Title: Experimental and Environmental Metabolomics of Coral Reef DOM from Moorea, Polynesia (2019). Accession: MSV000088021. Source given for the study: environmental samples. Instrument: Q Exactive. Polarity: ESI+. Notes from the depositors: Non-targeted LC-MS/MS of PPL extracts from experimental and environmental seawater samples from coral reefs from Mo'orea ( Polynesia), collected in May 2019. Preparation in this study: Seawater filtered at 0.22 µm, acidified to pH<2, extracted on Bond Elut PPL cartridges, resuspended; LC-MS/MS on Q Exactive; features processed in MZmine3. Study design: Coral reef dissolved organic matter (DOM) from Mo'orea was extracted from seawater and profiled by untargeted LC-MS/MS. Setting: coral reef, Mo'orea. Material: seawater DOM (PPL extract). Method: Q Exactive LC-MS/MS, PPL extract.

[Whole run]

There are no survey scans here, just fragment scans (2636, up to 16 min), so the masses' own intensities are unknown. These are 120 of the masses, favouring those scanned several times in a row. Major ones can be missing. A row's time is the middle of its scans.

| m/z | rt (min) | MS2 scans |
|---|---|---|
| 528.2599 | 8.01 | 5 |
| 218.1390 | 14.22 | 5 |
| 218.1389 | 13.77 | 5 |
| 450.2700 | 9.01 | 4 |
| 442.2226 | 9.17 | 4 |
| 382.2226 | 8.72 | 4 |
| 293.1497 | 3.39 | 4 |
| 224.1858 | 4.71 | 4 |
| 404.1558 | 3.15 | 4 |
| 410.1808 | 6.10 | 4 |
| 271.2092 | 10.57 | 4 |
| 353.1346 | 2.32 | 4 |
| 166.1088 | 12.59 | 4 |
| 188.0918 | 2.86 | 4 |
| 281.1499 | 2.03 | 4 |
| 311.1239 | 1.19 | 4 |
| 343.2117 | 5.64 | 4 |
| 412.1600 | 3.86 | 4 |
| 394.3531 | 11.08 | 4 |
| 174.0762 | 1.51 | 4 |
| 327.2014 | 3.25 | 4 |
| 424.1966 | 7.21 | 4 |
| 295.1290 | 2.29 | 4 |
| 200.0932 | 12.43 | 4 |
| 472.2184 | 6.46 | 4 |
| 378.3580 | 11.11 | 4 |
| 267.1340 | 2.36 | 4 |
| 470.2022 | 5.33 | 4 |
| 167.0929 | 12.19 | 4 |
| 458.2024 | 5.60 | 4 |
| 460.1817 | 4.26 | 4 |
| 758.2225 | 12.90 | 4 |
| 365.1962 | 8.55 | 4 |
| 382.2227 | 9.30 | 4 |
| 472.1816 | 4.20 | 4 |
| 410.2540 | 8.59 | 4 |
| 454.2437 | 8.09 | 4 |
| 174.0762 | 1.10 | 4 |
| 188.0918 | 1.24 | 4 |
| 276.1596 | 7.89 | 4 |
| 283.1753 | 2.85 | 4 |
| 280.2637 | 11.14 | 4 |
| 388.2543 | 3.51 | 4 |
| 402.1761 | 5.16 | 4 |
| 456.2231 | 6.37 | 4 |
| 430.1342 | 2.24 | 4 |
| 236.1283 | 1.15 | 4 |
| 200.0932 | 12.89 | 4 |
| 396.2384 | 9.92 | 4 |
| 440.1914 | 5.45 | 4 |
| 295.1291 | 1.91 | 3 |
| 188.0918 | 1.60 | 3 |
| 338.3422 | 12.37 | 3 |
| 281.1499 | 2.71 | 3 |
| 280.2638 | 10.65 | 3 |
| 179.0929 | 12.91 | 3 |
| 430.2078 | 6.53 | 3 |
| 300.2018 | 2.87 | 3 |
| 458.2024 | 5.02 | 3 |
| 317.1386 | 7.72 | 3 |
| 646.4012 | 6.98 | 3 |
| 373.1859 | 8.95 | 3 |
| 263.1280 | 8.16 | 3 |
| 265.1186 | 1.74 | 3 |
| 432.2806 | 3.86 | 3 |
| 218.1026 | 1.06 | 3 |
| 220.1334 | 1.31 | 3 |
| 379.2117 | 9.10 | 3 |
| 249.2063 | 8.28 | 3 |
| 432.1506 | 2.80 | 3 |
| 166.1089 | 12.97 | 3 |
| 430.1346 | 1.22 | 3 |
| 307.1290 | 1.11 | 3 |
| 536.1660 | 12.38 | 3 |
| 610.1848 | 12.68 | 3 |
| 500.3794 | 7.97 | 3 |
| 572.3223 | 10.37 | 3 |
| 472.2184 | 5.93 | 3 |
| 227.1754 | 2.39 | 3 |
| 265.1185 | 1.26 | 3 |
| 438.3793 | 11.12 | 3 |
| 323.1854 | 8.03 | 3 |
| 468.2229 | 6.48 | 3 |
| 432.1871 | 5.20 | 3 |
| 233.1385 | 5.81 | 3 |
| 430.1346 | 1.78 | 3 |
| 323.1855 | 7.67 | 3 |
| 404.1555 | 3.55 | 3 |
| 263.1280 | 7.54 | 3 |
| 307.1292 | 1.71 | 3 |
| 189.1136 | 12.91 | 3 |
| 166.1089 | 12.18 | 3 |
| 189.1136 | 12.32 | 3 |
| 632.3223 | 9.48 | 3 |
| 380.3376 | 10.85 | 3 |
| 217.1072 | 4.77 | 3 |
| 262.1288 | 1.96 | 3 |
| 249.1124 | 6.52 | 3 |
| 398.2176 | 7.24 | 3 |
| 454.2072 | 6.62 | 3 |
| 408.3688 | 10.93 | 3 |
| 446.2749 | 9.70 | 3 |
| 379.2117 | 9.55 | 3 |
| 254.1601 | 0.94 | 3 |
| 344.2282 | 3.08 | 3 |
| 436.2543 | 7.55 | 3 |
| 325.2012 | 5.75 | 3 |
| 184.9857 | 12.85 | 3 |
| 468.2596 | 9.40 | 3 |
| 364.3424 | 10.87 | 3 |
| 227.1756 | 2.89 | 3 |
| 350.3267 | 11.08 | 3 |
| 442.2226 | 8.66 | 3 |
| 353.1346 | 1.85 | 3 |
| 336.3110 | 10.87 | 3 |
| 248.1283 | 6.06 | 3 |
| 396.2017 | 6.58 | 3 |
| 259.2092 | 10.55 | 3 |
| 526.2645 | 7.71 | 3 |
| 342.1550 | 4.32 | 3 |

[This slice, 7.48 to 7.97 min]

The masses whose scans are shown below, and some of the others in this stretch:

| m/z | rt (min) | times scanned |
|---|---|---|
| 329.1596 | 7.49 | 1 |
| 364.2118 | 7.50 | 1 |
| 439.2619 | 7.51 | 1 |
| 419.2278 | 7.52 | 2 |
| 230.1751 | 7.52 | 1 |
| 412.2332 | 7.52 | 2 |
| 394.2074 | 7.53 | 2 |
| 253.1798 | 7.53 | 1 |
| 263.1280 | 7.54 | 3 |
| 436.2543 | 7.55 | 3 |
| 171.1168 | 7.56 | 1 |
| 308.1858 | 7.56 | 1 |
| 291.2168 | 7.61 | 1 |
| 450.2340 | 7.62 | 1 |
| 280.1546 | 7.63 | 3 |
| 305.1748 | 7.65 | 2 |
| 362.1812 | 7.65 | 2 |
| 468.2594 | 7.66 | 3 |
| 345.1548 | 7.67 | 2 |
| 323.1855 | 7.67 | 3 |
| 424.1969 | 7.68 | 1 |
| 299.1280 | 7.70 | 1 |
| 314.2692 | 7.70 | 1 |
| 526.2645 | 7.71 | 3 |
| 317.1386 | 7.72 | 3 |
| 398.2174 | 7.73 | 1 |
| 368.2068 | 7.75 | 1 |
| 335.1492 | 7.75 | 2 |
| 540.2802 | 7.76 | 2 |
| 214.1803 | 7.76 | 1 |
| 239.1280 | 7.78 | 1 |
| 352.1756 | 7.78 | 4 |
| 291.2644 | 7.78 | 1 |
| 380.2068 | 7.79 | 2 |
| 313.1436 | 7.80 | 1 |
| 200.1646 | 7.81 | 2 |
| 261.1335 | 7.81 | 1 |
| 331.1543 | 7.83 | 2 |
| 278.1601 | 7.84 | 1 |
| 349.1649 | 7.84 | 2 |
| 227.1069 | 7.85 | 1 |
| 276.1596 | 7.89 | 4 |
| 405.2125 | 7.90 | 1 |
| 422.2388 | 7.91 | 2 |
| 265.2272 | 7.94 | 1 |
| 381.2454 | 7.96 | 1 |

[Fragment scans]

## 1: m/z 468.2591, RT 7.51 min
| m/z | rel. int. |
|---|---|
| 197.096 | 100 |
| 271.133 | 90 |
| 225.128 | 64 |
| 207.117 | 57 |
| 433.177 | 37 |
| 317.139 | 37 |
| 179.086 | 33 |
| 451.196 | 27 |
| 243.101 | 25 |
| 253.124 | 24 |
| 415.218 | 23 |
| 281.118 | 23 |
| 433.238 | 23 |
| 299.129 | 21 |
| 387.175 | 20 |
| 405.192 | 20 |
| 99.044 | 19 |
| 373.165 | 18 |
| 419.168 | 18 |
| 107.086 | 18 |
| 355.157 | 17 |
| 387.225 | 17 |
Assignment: Ion formula probably C24H38NO8+.
Annotated peaks:
- 99.044 C5H7O2+
- 107.086 C8H11+
- 179.086 C14H11+
- 197.096 C14H13O+
- 207.117 C16H15+
- 225.128 C16H17O+
- 243.101 C15H15O3+
- 373.165 C21H25O6+
- 387.225 C19H33NO7+•
- 405.192 C22H29O7+

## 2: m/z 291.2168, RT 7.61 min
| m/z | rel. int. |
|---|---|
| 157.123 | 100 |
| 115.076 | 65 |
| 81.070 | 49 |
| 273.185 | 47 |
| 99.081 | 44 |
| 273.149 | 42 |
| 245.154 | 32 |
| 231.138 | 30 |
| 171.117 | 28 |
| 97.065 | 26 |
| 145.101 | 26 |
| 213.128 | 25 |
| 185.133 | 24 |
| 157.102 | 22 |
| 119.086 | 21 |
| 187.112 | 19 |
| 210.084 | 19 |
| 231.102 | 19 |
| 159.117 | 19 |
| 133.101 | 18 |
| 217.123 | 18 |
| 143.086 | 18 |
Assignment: Ion formula probably C15H31O5+. This scan alone may not settle the call.
Annotated peaks:
- 81.070 C6H9+
- 97.065 C6H9O+
- 99.081 C6H11O+
- 115.076 C6H11O2+
- 119.086 C9H11+
- 133.101 C10H13+
- 143.086 C11H11+
- 145.101 C11H13+
- 157.102 C12H13+
- 157.123 C9H17O2+
- 159.117 C12H15+

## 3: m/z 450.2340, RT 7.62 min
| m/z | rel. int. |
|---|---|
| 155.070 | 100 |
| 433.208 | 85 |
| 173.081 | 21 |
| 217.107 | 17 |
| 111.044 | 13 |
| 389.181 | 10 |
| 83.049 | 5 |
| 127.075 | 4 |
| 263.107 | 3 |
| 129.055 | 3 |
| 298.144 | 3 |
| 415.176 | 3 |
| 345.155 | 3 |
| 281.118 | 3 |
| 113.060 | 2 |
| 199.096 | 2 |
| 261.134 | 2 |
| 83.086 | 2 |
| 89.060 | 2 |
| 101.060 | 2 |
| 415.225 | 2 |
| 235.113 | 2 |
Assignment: [M+NH4]+ of C20H32O10, probably 1,4,7,14,17,20-hexaoxacyclohexacosane-8,13,21,26-tetrone, O=C1CCCCC(=O)OCCOCCOC(=O)CCCCC(=O)OCCOCCO1. Likely class: Carboxylic acids and derivatives.
Chance of each structure for C20H32O10 [M+NH4]+:
- 1,4,7,14,17,20-hexaoxacyclohexacosane-8,13,21,26-tetrone, O=C1CCCCC(=O)OCCOCCOC(=O)CCCCC(=O)OCCOCCO1 0.72
- none of these 0.28
Annotated peaks:
- 83.049 C5H7O+
- 111.044 C6H7O2+
- 127.075 C7H11O2+
- 155.070 C8H11O3+
- 173.081 C8H13O4+
- 217.107 C10H17O5+
- 389.181 C18H29O9+ loss of C2H7NO
- 433.208 C20H33O10+ loss of NH3

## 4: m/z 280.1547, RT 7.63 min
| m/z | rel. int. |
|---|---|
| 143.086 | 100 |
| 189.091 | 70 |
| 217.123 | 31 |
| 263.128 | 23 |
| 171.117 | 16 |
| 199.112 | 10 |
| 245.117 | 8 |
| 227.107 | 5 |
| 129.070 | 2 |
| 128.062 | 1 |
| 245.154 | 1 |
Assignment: Likely formula C15H18O4 ([M+NH4]+, ion C15H22NO4+).
Annotated peaks:
- 143.086 C11H11+
- 171.117 C13H15+
- 189.091 C12H13O2+ loss of C3H9NO2
- 199.112 C14H15O+
- 217.123 C14H17O2+ loss of CH5NO2
- 227.107 C15H15O2+ loss of 2 H2O + NH3
- 245.117 C15H17O3+ loss of H2O + NH3
- 263.128 C15H19O4+ loss of NH3

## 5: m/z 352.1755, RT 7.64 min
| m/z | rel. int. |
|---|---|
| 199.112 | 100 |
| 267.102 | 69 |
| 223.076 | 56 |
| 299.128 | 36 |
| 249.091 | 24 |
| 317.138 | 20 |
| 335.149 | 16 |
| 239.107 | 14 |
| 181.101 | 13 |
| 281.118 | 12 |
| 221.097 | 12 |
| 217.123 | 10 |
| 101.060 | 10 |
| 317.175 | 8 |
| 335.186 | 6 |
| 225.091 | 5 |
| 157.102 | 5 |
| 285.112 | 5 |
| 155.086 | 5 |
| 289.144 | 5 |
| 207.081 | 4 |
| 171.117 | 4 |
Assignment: Likely formula C18H22O6 ([M+NH4]+, ion C18H26NO6+).
Annotated peaks:
- 101.060 C5H9O2+
- 155.086 C12H11+
- 157.102 C12H13+
- 171.117 C13H15+
- 181.101 C14H13+
- 199.112 C14H15O+
- 207.081 C15H11O+
- 217.123 C14H17O2+
- 221.097 C16H13O+
- 223.076 C15H11O2+
- 225.091 C15H13O2+
- 239.107 C16H15O2+
- 249.091 C17H13O2+
- 267.102 C17H15O3+
- 281.118 C18H17O3+
- 285.112 C17H17O4+
- 289.144 C17H21O4+ loss of CH5NO2
- 299.128 C18H19O4+ loss of 2 H2O + NH3
- 317.138 C18H21O5+ loss of H2O + NH3
- 335.149 C18H23O6+ loss of NH3

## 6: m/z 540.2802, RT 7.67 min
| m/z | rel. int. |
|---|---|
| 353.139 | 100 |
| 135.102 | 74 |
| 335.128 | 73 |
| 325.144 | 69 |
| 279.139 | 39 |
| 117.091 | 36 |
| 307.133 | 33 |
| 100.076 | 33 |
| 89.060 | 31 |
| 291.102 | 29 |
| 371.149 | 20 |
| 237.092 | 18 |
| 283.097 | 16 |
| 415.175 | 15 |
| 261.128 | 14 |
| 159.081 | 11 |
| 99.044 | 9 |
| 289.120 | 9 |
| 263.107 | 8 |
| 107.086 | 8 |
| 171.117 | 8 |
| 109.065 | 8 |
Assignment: Ion formula probably C27H42NO10+. Some main peaks are unassigned, so the spectrum may be mixed.

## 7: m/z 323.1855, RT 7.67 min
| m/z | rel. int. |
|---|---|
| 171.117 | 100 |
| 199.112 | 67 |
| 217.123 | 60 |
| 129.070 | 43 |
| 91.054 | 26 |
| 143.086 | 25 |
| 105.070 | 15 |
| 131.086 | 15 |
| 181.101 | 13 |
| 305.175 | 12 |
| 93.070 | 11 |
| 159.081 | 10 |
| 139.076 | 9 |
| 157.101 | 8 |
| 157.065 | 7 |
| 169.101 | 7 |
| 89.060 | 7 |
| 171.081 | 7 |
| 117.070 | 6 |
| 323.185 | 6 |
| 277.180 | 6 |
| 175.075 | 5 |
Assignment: The ion is C18H27O5+.
Annotated peaks:
- 91.054 C7H7+
- 93.070 C7H9+
- 105.070 C8H9+
- 117.070 C9H9+
- 129.070 C10H9+
- 131.086 C10H11+
- 139.076 C8H11O2+
- 143.086 C11H11+
- 157.065 C11H9O+
- 157.101 C12H13+
- 159.081 C11H11O+
- 169.101 C13H13+
- 171.081 C12H11O+
- 171.117 C13H15+
- 175.075 C11H11O2+
- 217.123 C14H17O2+
- 277.180 C17H25O3+ loss of CH2O2
- 305.175 C18H25O4+ loss of H2O
- 323.185 precursor

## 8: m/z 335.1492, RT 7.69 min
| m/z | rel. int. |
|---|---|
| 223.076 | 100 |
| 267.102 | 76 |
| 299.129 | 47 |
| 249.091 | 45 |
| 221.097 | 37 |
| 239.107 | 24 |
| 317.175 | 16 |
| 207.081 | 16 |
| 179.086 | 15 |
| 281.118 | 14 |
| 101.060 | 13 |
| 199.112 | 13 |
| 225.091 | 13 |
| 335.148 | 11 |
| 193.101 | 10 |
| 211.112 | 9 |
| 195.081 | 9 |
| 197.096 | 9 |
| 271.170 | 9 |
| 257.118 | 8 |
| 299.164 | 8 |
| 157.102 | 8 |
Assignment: The ion is C18H23O6+.
Annotated peaks:
- 101.060 C5H9O2+
- 157.102 C12H13+
- 179.086 C14H11+
- 193.101 C15H13+
- 197.096 C14H13O+
- 199.112 C14H15O+
- 207.081 C15H11O+
- 211.112 C15H15O+
- 221.097 C16H13O+
- 223.076 C15H11O2+
- 225.091 C15H13O2+
- 239.107 C16H15O2+
- 249.091 C17H13O2+
- 257.118 C16H17O3+ loss of C2H6O3
- 267.102 C17H15O3+
- 281.118 C18H17O3+ loss of 3 H2O
- 299.129 C18H19O4+ loss of 2 H2O
- 335.148 precursor

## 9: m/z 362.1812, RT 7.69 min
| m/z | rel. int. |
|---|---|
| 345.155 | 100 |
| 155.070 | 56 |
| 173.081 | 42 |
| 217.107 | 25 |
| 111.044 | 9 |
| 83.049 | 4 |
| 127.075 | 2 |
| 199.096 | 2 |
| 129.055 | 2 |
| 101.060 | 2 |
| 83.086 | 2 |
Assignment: Likely formula C16H24O8 ([M+NH4]+, ion C16H28NO8+). Likely class: Carboxylic acids and derivatives.
Chance of each structure for C16H24O8 [M+NH4]+:
- 1,4,11,14-tetraoxacycloicosane-5,10,15,20-tetrone, O=C1CCCCC(=O)OCCOC(=O)CCCCC(=O)OCCO1 0.44
- 1,6,11,16-tetraoxacycloicosane-2,5,12,15-tetrone, O=C1CCC(=O)OCCCCOC(=O)CCC(=O)OCCCCO1 0.03
- none of these 0.53
Annotated peaks:
- 111.044 C6H7O2+
- 155.070 C8H11O3+
- 173.081 C8H13O4+
- 217.107 C10H17O5+
- 345.155 C16H25O8+ loss of NH3

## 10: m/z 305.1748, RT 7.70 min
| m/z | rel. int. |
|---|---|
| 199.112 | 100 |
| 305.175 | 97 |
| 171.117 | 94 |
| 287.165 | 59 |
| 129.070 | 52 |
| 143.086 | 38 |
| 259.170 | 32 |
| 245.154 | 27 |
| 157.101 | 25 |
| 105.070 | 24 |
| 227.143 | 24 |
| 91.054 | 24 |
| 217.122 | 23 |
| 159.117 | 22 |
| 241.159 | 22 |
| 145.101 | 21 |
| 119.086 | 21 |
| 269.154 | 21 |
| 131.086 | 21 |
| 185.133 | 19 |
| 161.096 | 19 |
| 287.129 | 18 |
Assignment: The ion is C18H25O4+.
Annotated peaks:
- 91.054 C7H7+
- 105.070 C8H9+
- 119.086 C9H11+
- 129.070 C10H9+
- 131.086 C10H11+
- 143.086 C11H11+
- 145.101 C11H13+
- 157.101 C12H13+
- 159.117 C12H15+
- 161.096 C11H13O+
- 171.117 C13H15+
- 185.133 C14H17+
- 199.112 C14H15O+
- 217.122 C14H17O2+ loss of C4H8O2
- 227.143 C16H19O+ loss of C2H6O3
- 241.159 C17H21O+ loss of CH2O2 + H2O
- 245.154 C16H21O2+ loss of C2H4O2
- 259.170 C17H23O2+ loss of CH2O2
- 269.154 C18H21O2+ loss of 2 H2O
- 287.165 C18H23O3+ loss of H2O
- 305.175 precursor

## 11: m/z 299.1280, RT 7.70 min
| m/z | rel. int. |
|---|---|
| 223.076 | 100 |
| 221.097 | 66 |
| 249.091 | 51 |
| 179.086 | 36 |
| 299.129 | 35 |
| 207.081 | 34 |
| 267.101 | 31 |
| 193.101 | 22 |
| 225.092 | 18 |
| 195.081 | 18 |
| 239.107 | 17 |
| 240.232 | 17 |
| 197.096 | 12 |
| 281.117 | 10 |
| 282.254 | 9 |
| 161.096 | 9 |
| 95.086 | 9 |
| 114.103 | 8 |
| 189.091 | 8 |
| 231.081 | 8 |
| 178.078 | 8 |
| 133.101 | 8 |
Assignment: The ion is C18H19O4+.
Annotated peaks:
- 95.086 C7H11+
- 133.101 C10H13+
- 161.096 C11H13O+
- 179.086 C14H11+
- 189.091 C12H13O2+
- 193.101 C15H13+
- 195.081 C14H11O+
- 197.096 C14H13O+
- 207.081 C15H11O+ loss of C3H8O3
- 221.097 C16H13O+ loss of C2H6O3
- 223.076 C15H11O2+ loss of C3H8O2
- 225.092 C15H13O2+ loss of C3H6O2
- 231.081 C17H11O+
- 239.107 C16H15O2+ loss of C2H4O2
- 249.091 C17H13O2+
- 281.117 C18H17O3+ loss of H2O
- 299.129 precursor

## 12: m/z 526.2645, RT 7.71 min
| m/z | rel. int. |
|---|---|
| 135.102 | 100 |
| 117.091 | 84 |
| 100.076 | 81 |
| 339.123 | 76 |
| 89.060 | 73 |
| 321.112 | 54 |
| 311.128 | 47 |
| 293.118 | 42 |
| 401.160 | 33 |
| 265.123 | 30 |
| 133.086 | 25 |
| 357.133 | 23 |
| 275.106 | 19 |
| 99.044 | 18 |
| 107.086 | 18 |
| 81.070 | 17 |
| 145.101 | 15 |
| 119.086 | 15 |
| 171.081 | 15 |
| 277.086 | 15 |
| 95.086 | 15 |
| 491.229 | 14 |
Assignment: The ion is C26H40NO10+.
Annotated peaks:
- 81.070 C6H9+
- 89.060 C4H9O2+
- 95.086 C7H11+
- 99.044 C5H7O2+
- 107.086 C8H11+
- 117.091 C6H13O2+
- 119.086 C9H11+
- 133.086 C6H13O3+
- 135.102 C6H15O3+
- 145.101 C11H13+
- 171.081 C12H11O+
- 265.123 C18H17O2+
- 275.106 C19H15O2+
- 277.086 C18H13O3+
- 491.229 C26H35O9+ loss of H2O + NH3

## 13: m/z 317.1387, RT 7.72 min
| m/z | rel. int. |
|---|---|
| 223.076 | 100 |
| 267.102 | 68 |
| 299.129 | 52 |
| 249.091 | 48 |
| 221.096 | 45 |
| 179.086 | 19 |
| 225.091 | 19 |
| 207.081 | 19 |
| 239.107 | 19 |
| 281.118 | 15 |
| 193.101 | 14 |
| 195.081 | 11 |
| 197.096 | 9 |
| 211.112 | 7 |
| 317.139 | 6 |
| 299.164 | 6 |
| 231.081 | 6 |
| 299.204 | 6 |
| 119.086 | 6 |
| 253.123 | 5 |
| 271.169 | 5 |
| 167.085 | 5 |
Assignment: The ion is C18H21O5+.
Annotated peaks:
- 119.086 C9H11+
- 167.085 C13H11+
- 179.086 C14H11+
- 193.101 C15H13+
- 195.081 C14H11O+
- 197.096 C14H13O+
- 207.081 C15H11O+
- 211.112 C15H15O+
- 221.096 C16H13O+
- 223.076 C15H11O2+
- 225.091 C15H13O2+ loss of C3H8O3
- 231.081 C17H11O+
- 239.107 C16H15O2+ loss of C2H6O3
- 249.091 C17H13O2+
- 253.123 C17H17O2+ loss of CH2O2 + H2O
- 267.102 C17H15O3+
- 281.118 C18H17O3+ loss of 2 H2O
- 299.129 C18H19O4+ loss of H2O
- 317.139 precursor

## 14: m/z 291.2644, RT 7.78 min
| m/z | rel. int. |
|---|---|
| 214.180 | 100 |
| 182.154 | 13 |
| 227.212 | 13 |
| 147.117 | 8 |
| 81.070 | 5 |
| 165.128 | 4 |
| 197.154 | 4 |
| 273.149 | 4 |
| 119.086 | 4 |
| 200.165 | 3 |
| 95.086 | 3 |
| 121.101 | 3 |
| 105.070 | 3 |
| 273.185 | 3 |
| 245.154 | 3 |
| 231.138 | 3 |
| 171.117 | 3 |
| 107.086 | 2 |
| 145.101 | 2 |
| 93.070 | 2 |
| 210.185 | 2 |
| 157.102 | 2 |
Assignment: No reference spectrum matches. Candidate ion formulas, none certain: C15H35N2O3+ 0.11. By mass alone: 81.070 C6H9+.

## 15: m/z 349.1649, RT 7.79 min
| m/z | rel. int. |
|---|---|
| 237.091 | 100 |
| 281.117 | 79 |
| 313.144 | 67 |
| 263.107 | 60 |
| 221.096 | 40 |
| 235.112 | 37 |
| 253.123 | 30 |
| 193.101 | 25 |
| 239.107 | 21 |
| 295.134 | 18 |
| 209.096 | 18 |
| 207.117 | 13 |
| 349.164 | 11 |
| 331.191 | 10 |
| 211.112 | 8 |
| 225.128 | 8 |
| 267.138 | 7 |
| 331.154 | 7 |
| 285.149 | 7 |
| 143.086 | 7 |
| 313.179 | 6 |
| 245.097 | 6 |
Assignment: Likely formula C19H24O6 ([M+H]+, ion C19H25O6+).
Annotated peaks:
- 143.086 C11H11+
- 207.117 C16H15+
- 211.112 C15H15O+
- 221.096 C16H13O+
- 225.128 C16H17O+
- 235.112 C17H15O+
- 237.091 C16H13O2+
- 239.107 C16H15O2+
- 245.097 C18H13O+
- 253.123 C17H17O2+
- 263.107 C18H15O2+
- 267.138 C18H19O2+
- 281.117 C18H17O3+
- 285.149 C18H21O3+ loss of CH2O2 + H2O
- 295.134 C19H19O3+ loss of 3 H2O
- 313.144 C19H21O4+ loss of 2 H2O
- 331.154 C19H23O5+ loss of H2O
- 349.164 precursor

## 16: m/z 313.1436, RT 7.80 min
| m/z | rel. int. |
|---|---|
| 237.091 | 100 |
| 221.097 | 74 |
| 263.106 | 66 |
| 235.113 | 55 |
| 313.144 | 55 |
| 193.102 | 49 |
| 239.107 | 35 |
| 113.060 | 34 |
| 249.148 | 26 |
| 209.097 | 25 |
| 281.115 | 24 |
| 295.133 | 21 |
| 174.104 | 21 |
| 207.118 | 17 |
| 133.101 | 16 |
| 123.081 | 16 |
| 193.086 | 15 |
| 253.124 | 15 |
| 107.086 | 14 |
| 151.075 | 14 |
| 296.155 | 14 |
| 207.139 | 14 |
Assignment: Elutes with scan 15, and together they fit one molecule, C19H24O6, as [M+H]+ there and [M+H-2H2O]+ here. The ion is then C19H21O4+.
Annotated peaks:
- 107.086 C8H11+
- 113.060 C6H9O2+
- 123.081 C8H11O+
- 133.101 C10H13+
- 151.075 C9H11O2+
- 174.104 C12H14O+•
- 193.086 C11H13O3+
- 193.102 C15H13+
- 207.118 C16H15+
- 209.097 C15H13O+
- 221.097 C16H13O+ loss of C3H8O3
- 235.113 C17H15O+ loss of C2H6O3
- 237.091 C16H13O2+ loss of C3H8O2
- 239.107 C16H15O2+ loss of C3H6O2
- 263.106 C18H15O2+
- 295.133 C19H19O3+ loss of H2O
- 313.144 precursor

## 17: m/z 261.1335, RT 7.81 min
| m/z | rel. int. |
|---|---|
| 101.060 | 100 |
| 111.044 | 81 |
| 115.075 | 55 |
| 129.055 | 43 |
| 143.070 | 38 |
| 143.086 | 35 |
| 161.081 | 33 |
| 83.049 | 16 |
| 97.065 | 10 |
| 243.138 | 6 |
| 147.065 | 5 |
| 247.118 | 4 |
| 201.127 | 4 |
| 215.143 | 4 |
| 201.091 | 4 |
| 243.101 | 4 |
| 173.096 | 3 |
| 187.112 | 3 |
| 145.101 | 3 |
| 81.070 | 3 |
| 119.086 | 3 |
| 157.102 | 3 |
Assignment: Likely formula C12H20O6 ([M+H]+, ion C12H21O6+).
Annotated peaks:
- 83.049 C5H7O+
- 97.065 C6H9O+
- 101.060 C5H9O2+
- 111.044 C6H7O2+
- 115.075 C6H11O2+
- 129.055 C6H9O3+
- 143.070 C7H11O3+
- 143.086 C11H11+
- 147.065 C6H11O4+
- 161.081 C7H13O4+
- 247.118 C11H19O6+ loss of CH2

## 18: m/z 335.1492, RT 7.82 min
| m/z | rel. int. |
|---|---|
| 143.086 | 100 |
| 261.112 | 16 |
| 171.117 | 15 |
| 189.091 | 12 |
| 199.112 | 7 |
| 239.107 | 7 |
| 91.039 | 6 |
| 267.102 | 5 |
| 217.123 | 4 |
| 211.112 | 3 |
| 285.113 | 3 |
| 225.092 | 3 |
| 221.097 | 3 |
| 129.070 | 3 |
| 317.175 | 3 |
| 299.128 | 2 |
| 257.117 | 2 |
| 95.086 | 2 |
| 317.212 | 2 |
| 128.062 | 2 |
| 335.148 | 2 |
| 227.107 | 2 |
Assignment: Ion formula probably C18H23O6+.
Annotated peaks:
- 91.039 C3H7O3+
- 143.086 C11H11+
- 171.117 C13H15+
- 189.091 C12H13O2+
- 199.112 C14H15O+
- 217.123 C14H17O2+
- 239.107 C16H15O2+
- 261.112 C15H17O4+ loss of C3H6O2
- 267.102 C17H15O3+
- 335.148 precursor

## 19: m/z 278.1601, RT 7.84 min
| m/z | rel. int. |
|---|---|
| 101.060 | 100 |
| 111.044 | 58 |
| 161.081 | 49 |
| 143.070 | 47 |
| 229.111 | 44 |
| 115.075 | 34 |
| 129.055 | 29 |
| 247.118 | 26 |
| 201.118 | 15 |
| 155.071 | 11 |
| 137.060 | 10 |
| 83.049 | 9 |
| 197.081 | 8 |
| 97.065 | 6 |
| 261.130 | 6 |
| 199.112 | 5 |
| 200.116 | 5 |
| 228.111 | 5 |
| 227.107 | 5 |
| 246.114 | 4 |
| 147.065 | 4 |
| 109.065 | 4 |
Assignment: Elutes with scan 17, and the two masses fit one molecule, C12H20O6, as [M+H]+ there and [M+NH4]+ here. The ion is then C12H24NO6+.
Chance of each structure for C12H20O6 [M+NH4]+:
- O=C(O)CCCCCC(=O)OCCCCC(=O)O (in silico) 0.10
- 6-(5-carboxypentoxy)-6-oxohexanoic acid, O=C(O)CCCCCOC(=O)CCCCC(=O)O 0.05
- none of these 0.85
Annotated peaks:
- 83.049 C5H7O+
- 97.065 C6H9O+
- 101.060 C5H9O2+
- 111.044 C6H7O2+
- 115.075 C6H11O2+
- 129.055 C6H9O3+
- 137.060 C8H9O2+
- 143.070 C7H11O3+
- 161.081 C7H13O4+
- 197.081 C10H13O4+
- 247.118 C11H19O6+ loss of CH5N

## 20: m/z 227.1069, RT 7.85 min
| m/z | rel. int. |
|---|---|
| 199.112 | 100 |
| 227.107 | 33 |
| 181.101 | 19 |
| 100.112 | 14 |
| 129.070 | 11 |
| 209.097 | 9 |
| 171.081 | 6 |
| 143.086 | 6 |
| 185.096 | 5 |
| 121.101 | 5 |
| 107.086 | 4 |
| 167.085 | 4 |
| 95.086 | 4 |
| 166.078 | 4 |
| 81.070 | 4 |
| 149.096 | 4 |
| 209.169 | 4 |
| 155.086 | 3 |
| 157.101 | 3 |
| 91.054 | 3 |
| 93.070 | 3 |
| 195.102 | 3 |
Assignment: The ion is C15H15O2+.
Annotated peaks:
- 95.086 C7H11+
- 107.086 C8H11+
- 129.070 C10H9+ loss of C5H6O2
- 143.086 C11H11+ loss of C4H4O2
- 167.085 C13H11+ loss of C2H4O2
- 171.081 C12H11O+ loss of C3H4O
- 181.101 C14H13+ loss of CH2O2
- 185.096 C13H13O+ loss of C2H2O
- 199.112 C14H15O+ loss of CO
- 209.097 C15H13O+ loss of H2O
- 227.107 precursor

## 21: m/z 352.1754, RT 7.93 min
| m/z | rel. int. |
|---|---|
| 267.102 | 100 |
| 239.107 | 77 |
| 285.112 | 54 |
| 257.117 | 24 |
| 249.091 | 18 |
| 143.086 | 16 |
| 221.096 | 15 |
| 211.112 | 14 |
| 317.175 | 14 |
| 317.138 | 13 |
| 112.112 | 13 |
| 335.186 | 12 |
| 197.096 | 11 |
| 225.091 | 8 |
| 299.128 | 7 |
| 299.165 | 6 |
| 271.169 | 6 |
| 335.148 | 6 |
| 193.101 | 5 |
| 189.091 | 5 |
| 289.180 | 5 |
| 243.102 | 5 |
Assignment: Likely formula C18H22O6 ([M+NH4]+, ion C18H26NO6+).
Annotated peaks:
- 143.086 C11H11+
- 189.091 C12H13O2+
- 193.101 C15H13+
- 211.112 C15H15O+
- 221.096 C16H13O+
- 225.091 C15H13O2+
- 239.107 C16H15O2+
- 243.102 C15H15O3+
- 249.091 C17H13O2+
- 257.117 C16H17O3+
- 267.102 C17H15O3+
- 285.112 C17H17O4+
- 299.128 C18H19O4+ loss of 2 H2O + NH3
- 317.138 C18H21O5+ loss of H2O + NH3
- 335.148 C18H23O6+ loss of NH3

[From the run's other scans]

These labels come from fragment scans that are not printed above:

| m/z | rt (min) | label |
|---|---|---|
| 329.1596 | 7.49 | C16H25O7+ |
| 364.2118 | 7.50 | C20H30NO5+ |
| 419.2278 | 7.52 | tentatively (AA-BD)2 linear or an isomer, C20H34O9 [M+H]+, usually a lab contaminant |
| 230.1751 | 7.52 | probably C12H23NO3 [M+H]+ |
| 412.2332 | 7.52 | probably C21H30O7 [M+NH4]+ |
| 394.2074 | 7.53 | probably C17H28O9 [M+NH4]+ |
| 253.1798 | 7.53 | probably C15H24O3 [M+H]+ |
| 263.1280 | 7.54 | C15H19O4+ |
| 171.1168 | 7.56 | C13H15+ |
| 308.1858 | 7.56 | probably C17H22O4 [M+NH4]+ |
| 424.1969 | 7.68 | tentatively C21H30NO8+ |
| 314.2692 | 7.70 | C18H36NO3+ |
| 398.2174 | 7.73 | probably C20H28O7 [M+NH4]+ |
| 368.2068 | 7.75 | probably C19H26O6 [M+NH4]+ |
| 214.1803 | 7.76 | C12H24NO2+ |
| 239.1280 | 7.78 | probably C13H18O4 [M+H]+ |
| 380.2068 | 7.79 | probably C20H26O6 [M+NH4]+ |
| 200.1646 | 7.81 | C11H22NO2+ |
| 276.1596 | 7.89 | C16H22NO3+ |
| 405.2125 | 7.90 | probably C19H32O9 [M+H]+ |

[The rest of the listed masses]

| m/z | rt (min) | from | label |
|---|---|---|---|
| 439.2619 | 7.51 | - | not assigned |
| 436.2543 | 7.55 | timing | probably [M+NH4]+ of the molecule that gives 419.2278 (tentatively (AA-BD)2 linear or an isomer), usually a lab contaminant |
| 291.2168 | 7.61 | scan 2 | tentatively C15H31O5+ |
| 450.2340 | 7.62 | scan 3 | likely 1,4,7,14,17,20-hexaoxacyclohexacosane-8,13,21,26-tetrone, C20H32O10 [M+NH4]+, usually a lab contaminant |
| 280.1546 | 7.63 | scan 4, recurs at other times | probably C15H18O4 [M+NH4]+ (perhaps background, or a peak's tail) |
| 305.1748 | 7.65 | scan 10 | C18H25O4+ |
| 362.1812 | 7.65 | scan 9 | probably C16H24O8 [M+NH4]+ |
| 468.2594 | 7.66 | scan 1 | tentatively C24H38NO8+ |
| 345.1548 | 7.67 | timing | probably [M+H]+ of the molecule that gives 362.1812 (C16H24O8) |
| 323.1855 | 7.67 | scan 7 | C18H27O5+ |
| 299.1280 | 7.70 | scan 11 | C18H19O4+ |
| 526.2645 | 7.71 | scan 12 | C26H40NO10+ |
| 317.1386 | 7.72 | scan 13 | C18H21O5+ |
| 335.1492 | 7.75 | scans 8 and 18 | C18H23O6+ |
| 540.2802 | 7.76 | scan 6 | tentatively C27H42NO10+ (the spectrum may be mixed) |
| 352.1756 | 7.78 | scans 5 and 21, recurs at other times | probably C18H22O6 [M+NH4]+ (perhaps background, or a peak's tail) |
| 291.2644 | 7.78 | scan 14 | not assigned |
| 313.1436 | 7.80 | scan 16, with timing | probably [M+H-2H2O]+ of the molecule that gives 349.1649 (C19H24O6) |
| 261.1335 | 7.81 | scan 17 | probably C12H20O6 [M+H]+ |
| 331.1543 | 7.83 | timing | probably [M+H-H2O]+ of the molecule that gives 349.1649 (C19H24O6) |
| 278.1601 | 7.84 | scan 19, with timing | probably [M+NH4]+ of the molecule that gives 261.1335 (C12H20O6) |
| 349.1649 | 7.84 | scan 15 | probably C19H24O6 [M+H]+ |
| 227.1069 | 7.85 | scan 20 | C15H15O2+ |
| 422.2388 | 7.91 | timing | probably [M+NH4]+ of the molecule that gives 405.2125 (C19H32O9) |
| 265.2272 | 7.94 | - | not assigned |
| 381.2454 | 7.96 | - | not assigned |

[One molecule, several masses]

- At 7.52 min, 2 masses probably come from one molecule, tentatively (AA-BD)2 linear or an isomer (C20H34O9), usually a lab contaminant: 419.2278 [M+H]+ and 436.2543 [M+NH4]+.
- At 7.65 min, 2 masses probably come from one molecule, C16H24O8: 362.1812 [M+NH4]+ and 345.1548 [M+H]+.
- At 7.81 min, 2 masses probably come from one molecule, C12H20O6: 261.1335 [M+H]+ and 278.1601 [M+NH4]+.
- At 7.84 min, 3 masses probably come from one molecule, C19H24O6: 349.1649 [M+H]+, 331.1543 [M+H-H2O]+ and 313.1436 [M+H-2H2O]+.
- At 7.90 min, 2 masses probably come from one molecule, C19H32O9: 405.2125 [M+H]+ and 422.2388 [M+NH4]+.